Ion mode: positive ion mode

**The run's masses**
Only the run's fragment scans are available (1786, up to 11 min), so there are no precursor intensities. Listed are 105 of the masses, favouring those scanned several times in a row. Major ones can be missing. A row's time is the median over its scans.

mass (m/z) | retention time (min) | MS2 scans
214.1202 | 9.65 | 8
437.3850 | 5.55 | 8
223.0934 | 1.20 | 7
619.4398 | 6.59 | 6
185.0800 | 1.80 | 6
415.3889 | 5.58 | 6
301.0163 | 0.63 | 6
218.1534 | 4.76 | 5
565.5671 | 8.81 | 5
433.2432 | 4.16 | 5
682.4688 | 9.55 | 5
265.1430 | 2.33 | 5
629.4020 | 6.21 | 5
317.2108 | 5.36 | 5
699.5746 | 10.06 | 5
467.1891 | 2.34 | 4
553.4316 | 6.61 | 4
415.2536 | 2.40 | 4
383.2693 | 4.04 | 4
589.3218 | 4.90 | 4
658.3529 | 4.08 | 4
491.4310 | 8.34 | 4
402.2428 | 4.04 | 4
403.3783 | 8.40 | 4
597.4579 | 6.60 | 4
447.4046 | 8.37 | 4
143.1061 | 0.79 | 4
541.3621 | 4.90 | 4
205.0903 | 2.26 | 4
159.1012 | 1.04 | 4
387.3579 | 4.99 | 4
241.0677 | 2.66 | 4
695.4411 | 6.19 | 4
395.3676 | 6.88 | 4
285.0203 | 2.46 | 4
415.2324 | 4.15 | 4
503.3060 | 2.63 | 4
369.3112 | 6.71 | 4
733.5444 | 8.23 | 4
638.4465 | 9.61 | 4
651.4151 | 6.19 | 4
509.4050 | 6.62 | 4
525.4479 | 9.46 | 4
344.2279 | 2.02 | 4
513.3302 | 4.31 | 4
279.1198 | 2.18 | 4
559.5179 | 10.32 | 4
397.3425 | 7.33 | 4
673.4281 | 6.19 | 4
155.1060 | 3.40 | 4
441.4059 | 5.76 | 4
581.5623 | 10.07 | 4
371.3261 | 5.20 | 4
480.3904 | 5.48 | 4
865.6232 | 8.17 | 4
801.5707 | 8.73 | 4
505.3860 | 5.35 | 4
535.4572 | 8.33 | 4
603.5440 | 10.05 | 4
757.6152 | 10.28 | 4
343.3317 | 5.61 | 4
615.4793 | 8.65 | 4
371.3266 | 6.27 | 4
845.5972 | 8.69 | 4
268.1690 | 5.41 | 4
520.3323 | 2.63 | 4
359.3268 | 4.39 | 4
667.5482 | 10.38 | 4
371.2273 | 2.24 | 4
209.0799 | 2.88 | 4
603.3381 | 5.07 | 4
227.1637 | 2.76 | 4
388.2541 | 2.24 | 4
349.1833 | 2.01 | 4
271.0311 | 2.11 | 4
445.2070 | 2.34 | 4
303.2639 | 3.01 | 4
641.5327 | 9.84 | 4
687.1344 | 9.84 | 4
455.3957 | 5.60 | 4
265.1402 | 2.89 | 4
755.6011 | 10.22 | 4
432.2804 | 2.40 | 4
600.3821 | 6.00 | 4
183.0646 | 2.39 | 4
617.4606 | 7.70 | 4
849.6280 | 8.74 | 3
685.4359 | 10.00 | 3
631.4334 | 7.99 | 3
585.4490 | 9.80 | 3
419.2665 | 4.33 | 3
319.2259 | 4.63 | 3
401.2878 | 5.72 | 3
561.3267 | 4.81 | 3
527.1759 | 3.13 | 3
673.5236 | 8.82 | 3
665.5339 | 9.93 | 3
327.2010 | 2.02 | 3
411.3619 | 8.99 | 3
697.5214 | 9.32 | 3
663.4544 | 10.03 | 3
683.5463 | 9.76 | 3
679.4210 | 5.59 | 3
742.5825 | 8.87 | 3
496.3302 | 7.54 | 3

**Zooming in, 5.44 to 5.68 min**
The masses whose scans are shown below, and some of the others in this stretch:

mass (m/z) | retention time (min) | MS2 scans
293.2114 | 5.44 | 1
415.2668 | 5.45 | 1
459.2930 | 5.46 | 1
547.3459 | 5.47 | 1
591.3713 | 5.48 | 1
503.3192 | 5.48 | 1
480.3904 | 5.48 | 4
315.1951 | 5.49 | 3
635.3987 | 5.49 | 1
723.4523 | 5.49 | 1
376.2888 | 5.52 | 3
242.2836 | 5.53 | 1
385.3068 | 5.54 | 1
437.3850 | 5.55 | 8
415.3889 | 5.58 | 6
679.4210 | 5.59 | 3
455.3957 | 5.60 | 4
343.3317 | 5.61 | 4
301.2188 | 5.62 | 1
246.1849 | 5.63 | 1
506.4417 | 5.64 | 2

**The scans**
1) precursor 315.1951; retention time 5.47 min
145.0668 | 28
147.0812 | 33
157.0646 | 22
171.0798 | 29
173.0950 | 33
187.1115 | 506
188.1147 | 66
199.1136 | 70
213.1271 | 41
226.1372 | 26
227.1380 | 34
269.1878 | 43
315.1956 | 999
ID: Tentatively CC(C)c1ccc2c(c1)C(=O)CC1C(C)(C(=O)O)CCCC21C or a related isomer (C20H26O3, [M+H]+). This scan alone may not settle the call.
Candidates for C20H26O3 [M+H]+, with the chance of each:
  CC(C)c1ccc2c(c1)C(=O)CC1C(C)(C(=O)O)CCCC21C, p=0.39
  CC(C)c1ccc2c(c1)C(=O)C(O)C1C(C)(C=O)CCCC21C, p=0.08
  something else, p=0.53
Assigned peaks:
  157.0646 C11H9O+ loss of C9H18O2
  171.0798 C12H11O+ loss of C8H16O2
  173.0950 C12H13O+ loss of C8H14O2
  187.1115 C13H15O+ loss of C7H12O2
  213.1271 C15H17O+ loss of C5H10O2
  269.1878 C19H25O+ loss of CH2O2
  315.1956 C20H27O3+ precursor

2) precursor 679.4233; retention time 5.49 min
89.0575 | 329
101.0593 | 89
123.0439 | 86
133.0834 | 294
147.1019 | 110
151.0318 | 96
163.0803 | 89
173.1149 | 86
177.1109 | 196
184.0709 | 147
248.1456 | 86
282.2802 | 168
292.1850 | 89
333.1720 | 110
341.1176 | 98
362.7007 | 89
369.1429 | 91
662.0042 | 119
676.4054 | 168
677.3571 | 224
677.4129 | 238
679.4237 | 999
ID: Fragments with one fitting formula: 123.0439 C7H7O2+, 101.0593 C5H9O2+.

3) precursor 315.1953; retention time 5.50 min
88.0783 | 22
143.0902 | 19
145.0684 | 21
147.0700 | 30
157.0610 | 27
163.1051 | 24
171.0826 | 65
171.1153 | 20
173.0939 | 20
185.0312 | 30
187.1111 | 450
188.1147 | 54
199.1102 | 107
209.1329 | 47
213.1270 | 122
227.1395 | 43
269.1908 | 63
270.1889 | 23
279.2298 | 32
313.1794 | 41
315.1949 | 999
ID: Tentatively CC(C)c1ccc2c(c1)C(=O)CC1C(C)(C(=O)O)CCCC21C or a related isomer (C20H26O3, [M+H]+). This scan alone may not settle the call.
Candidates for C20H26O3 [M+H]+, with the chance of each:
  CC(C)c1ccc2c(c1)C(=O)CC1C(C)(C(=O)O)CCCC21C, p=0.39
  something else, p=0.61
Assigned peaks:
  171.1153 C13H15+ loss of C7H12O3
  187.1111 C13H15O+ loss of C7H12O2
  199.1102 C14H15O+ loss of C6H12O2
  213.1270 C15H17O+ loss of C5H10O2
  315.1949 C20H27O3+ precursor

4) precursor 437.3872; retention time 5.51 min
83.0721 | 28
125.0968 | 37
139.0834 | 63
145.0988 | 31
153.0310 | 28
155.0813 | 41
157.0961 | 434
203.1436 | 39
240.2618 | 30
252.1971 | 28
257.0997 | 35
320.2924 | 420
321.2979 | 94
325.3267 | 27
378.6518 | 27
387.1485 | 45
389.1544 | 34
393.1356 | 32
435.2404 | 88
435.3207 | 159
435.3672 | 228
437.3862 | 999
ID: Fragments with one fitting formula: 157.0961 C7H13N2O2+.

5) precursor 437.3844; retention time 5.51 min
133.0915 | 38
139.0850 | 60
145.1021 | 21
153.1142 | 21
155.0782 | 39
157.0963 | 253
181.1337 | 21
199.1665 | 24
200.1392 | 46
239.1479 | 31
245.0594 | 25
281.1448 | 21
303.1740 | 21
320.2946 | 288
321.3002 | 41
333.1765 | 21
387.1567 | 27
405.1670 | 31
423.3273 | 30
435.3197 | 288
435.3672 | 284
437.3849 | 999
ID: Fragments with one fitting formula: 157.0963 C7H13N2O2+.

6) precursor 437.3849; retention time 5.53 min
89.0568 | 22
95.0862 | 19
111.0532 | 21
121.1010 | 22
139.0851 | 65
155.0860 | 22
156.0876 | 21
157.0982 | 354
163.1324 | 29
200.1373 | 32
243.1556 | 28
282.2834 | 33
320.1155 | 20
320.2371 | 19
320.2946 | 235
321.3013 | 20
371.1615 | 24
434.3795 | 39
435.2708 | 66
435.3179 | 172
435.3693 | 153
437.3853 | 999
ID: Fragments with one fitting formula: 163.1324 C8H19O3+, 121.1010 C9H13+.

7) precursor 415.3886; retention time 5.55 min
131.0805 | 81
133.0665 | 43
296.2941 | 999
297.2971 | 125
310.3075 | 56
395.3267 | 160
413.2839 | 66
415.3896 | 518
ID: Tentative composition C24H51N2O3+. This scan alone may not settle the call.
Candidates for C24H51N2O3 [M]+, with the chance of each:
  CCCCCCCCCCCCCCCC(=O)NCCC[N+](C)(C)CC(O)CO, p=0.28
  something else, p=0.72
Assigned peaks:
  131.0805 C5H11N2O2+
  296.2941 C19H38NO+ loss of C5H13NO2
  310.3075 C20H40NO+ loss of C4H11NO2
  415.3896 C24H51N2O3+ precursor

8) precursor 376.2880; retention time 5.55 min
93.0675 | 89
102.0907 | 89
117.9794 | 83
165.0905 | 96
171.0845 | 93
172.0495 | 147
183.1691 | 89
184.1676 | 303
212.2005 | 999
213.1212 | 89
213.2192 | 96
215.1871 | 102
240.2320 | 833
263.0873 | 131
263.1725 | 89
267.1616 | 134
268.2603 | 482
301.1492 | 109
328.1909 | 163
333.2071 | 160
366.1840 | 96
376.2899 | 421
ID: Fragments with one fitting formula: 165.0905 C10H13O2+, 102.0907 C5H12NO+.

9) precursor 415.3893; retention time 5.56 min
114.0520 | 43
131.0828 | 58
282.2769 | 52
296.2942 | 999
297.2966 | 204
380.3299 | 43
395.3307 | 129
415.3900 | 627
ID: Candidate ion formulas, none certain: C24H51N2O3+, score 0.13.

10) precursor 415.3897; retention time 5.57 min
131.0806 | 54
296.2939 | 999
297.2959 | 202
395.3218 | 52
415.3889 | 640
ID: Fragments with one fitting formula: 131.0806 C5H11N2O2+. Candidate ion formulas, none certain: C24H51N2O3+, score 0.08.

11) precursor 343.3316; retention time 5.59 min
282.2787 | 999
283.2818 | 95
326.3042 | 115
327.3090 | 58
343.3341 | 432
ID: Ion C20H43N2O2+, likely [M+H]+ of C20H42N2O2; structure open. This scan alone may not settle the call.
Candidates for C20H42N2O2 [M+H]+, with the chance of each:
  N-[2-(2-hydroxyethylamino)ethyl]hexadecanamide, CCCCCCCCCCCCCCCC(=O)NCCNCCO, p=0.17
  2-(hexadecanoylamino)-N,N-dimethylethanamine oxide, CCCCCCCCCCCCCCCC(=O)NCC[N+](C)(C)[O-], p=0.03
  N-(2-aminoethyl)-12-hydroxyoctadecanamide, CCCCCCC(O)CCCCCCCCCCC(=O)NCCN, p=0.03
  something else, p=0.77
Assigned peaks:
  282.2787 C18H36NO+ loss of C2H7NO
  326.3042 C20H40NO2+ loss of NH3
  343.3341 C20H43N2O2+ precursor

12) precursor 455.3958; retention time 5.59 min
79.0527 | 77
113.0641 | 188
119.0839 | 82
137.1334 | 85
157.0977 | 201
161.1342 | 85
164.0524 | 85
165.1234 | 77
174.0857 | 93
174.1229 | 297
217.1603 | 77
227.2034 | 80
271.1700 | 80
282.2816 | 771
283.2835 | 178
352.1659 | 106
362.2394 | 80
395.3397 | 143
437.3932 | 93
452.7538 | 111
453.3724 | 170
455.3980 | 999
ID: Fragments with one fitting formula: 174.0857 C6H12N3O3+.

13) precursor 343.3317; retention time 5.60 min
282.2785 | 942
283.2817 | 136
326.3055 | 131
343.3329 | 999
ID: Candidate ion formulas, none certain: C20H43N2O2+, score 0.80. If right, neutral C20H42N2O2, [M+H]+.

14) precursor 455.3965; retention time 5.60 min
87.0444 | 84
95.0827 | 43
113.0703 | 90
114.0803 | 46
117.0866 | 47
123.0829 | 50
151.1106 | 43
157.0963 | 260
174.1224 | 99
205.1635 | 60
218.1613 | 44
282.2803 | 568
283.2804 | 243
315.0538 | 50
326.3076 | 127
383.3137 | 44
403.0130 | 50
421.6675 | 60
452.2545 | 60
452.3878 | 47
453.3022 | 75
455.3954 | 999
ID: Fragments with one fitting formula: 174.1224 C7H16N3O2+, 157.0963 C7H13N2O2+, 113.0703 C5H9N2O+.

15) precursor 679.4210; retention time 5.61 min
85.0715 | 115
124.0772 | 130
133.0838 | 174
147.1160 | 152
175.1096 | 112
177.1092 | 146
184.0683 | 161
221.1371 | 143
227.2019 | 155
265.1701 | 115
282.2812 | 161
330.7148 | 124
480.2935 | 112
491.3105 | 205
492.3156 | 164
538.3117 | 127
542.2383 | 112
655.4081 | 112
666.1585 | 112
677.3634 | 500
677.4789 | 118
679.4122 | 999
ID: Tentative composition C39H60NaO8+. This scan alone may not settle the call. Some main peaks are unassigned, so the spectrum may be mixed.

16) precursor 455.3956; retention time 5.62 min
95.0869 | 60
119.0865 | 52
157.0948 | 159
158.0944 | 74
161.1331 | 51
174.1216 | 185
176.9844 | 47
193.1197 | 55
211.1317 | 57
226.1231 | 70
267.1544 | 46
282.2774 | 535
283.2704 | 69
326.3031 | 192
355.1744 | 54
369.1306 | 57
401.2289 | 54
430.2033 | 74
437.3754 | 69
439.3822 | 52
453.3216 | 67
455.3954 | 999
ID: Tentative composition C25H51N4O3+.

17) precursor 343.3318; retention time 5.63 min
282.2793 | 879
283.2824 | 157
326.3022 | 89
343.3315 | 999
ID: Ion formula C20H43N2O2+; adduct and structure open. This scan alone may not settle the call.

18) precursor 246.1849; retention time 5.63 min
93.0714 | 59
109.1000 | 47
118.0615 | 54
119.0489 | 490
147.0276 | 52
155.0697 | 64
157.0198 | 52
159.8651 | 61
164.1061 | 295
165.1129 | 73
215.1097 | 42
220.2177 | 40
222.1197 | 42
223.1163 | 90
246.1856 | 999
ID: Candidate ion formulas, none certain: C16H24NO+, score 0.61. Assuming C16H24NO+: fragments: 164.1061 C10H14NO+, 119.0489 C8H7O+, 109.1000 C8H13+.

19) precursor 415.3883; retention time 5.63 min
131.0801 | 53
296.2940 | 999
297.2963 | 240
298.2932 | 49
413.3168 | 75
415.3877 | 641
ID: Tentative composition C24H51N2O3+. This scan alone may not settle the call.
Candidates for C24H51N2O3 [M]+, with the chance of each:
  CCCCCCCCCCCCCCCC(=O)NCCC[N+](C)(C)CC(O)CO, p=0.28
  something else, p=0.72
Assigned peaks:
  131.0801 C5H11N2O2+
  296.2940 C19H38NO+ loss of C5H13NO2
  415.3877 C24H51N2O3+ precursor

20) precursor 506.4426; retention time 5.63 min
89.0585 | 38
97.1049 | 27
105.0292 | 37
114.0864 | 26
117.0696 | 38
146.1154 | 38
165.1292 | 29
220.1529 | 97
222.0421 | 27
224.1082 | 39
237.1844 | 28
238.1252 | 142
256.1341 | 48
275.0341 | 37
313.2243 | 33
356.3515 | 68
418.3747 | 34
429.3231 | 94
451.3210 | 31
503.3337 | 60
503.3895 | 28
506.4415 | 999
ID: Fragments with one fitting formula: 117.0696 C9H9+, 89.0585 C4H9O2+.

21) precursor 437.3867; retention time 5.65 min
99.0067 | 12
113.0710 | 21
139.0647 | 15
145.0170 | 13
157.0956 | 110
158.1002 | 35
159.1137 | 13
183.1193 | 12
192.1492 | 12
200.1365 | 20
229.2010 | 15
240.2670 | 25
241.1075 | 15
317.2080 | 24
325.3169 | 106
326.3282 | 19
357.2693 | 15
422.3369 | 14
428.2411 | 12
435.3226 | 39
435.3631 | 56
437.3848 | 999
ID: Fragments with one fitting formula: 113.0710 C5H9N2O+, 99.0067 C4H3O3+.

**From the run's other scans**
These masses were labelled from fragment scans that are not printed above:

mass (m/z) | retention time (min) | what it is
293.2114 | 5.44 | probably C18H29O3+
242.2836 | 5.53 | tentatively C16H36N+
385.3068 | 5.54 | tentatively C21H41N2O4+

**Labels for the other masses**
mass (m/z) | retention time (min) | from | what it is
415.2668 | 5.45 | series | probably a PEG-type polymer or detergent, one of a series 44.026 Da apart in neutral mass
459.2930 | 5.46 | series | probably a PEG-type polymer or detergent, one of a series 44.026 Da apart in neutral mass
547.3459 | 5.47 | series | probably a PEG-type polymer or detergent, one of a series 44.026 Da apart in neutral mass
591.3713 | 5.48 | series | probably a PEG-type polymer or detergent, one of a series 44.026 Da apart in neutral mass
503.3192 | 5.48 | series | probably a PEG-type polymer or detergent, one of a series 44.026 Da apart in neutral mass
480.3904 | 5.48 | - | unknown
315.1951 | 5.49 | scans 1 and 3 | tentatively CC(C)c1ccc2c(c1)C(=O)CC1C(C)(C(=O)O)CCCC21C or an isomer, C20H26O3 [M+H]+
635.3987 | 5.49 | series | probably a PEG-type polymer or detergent, one of a series 44.026 Da apart in neutral mass
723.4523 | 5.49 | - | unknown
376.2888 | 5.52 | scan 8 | unknown
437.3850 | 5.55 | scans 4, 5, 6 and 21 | unknown
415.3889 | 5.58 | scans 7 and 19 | tentatively C24H51N2O3+
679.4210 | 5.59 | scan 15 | tentatively C39H60NaO8+ (the spectrum may be mixed)
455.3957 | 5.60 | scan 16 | tentatively C25H51N4O3+
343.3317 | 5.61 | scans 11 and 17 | probably C20H42N2O2 [M+H]+
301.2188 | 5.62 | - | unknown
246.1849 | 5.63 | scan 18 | unknown
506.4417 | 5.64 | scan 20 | unknown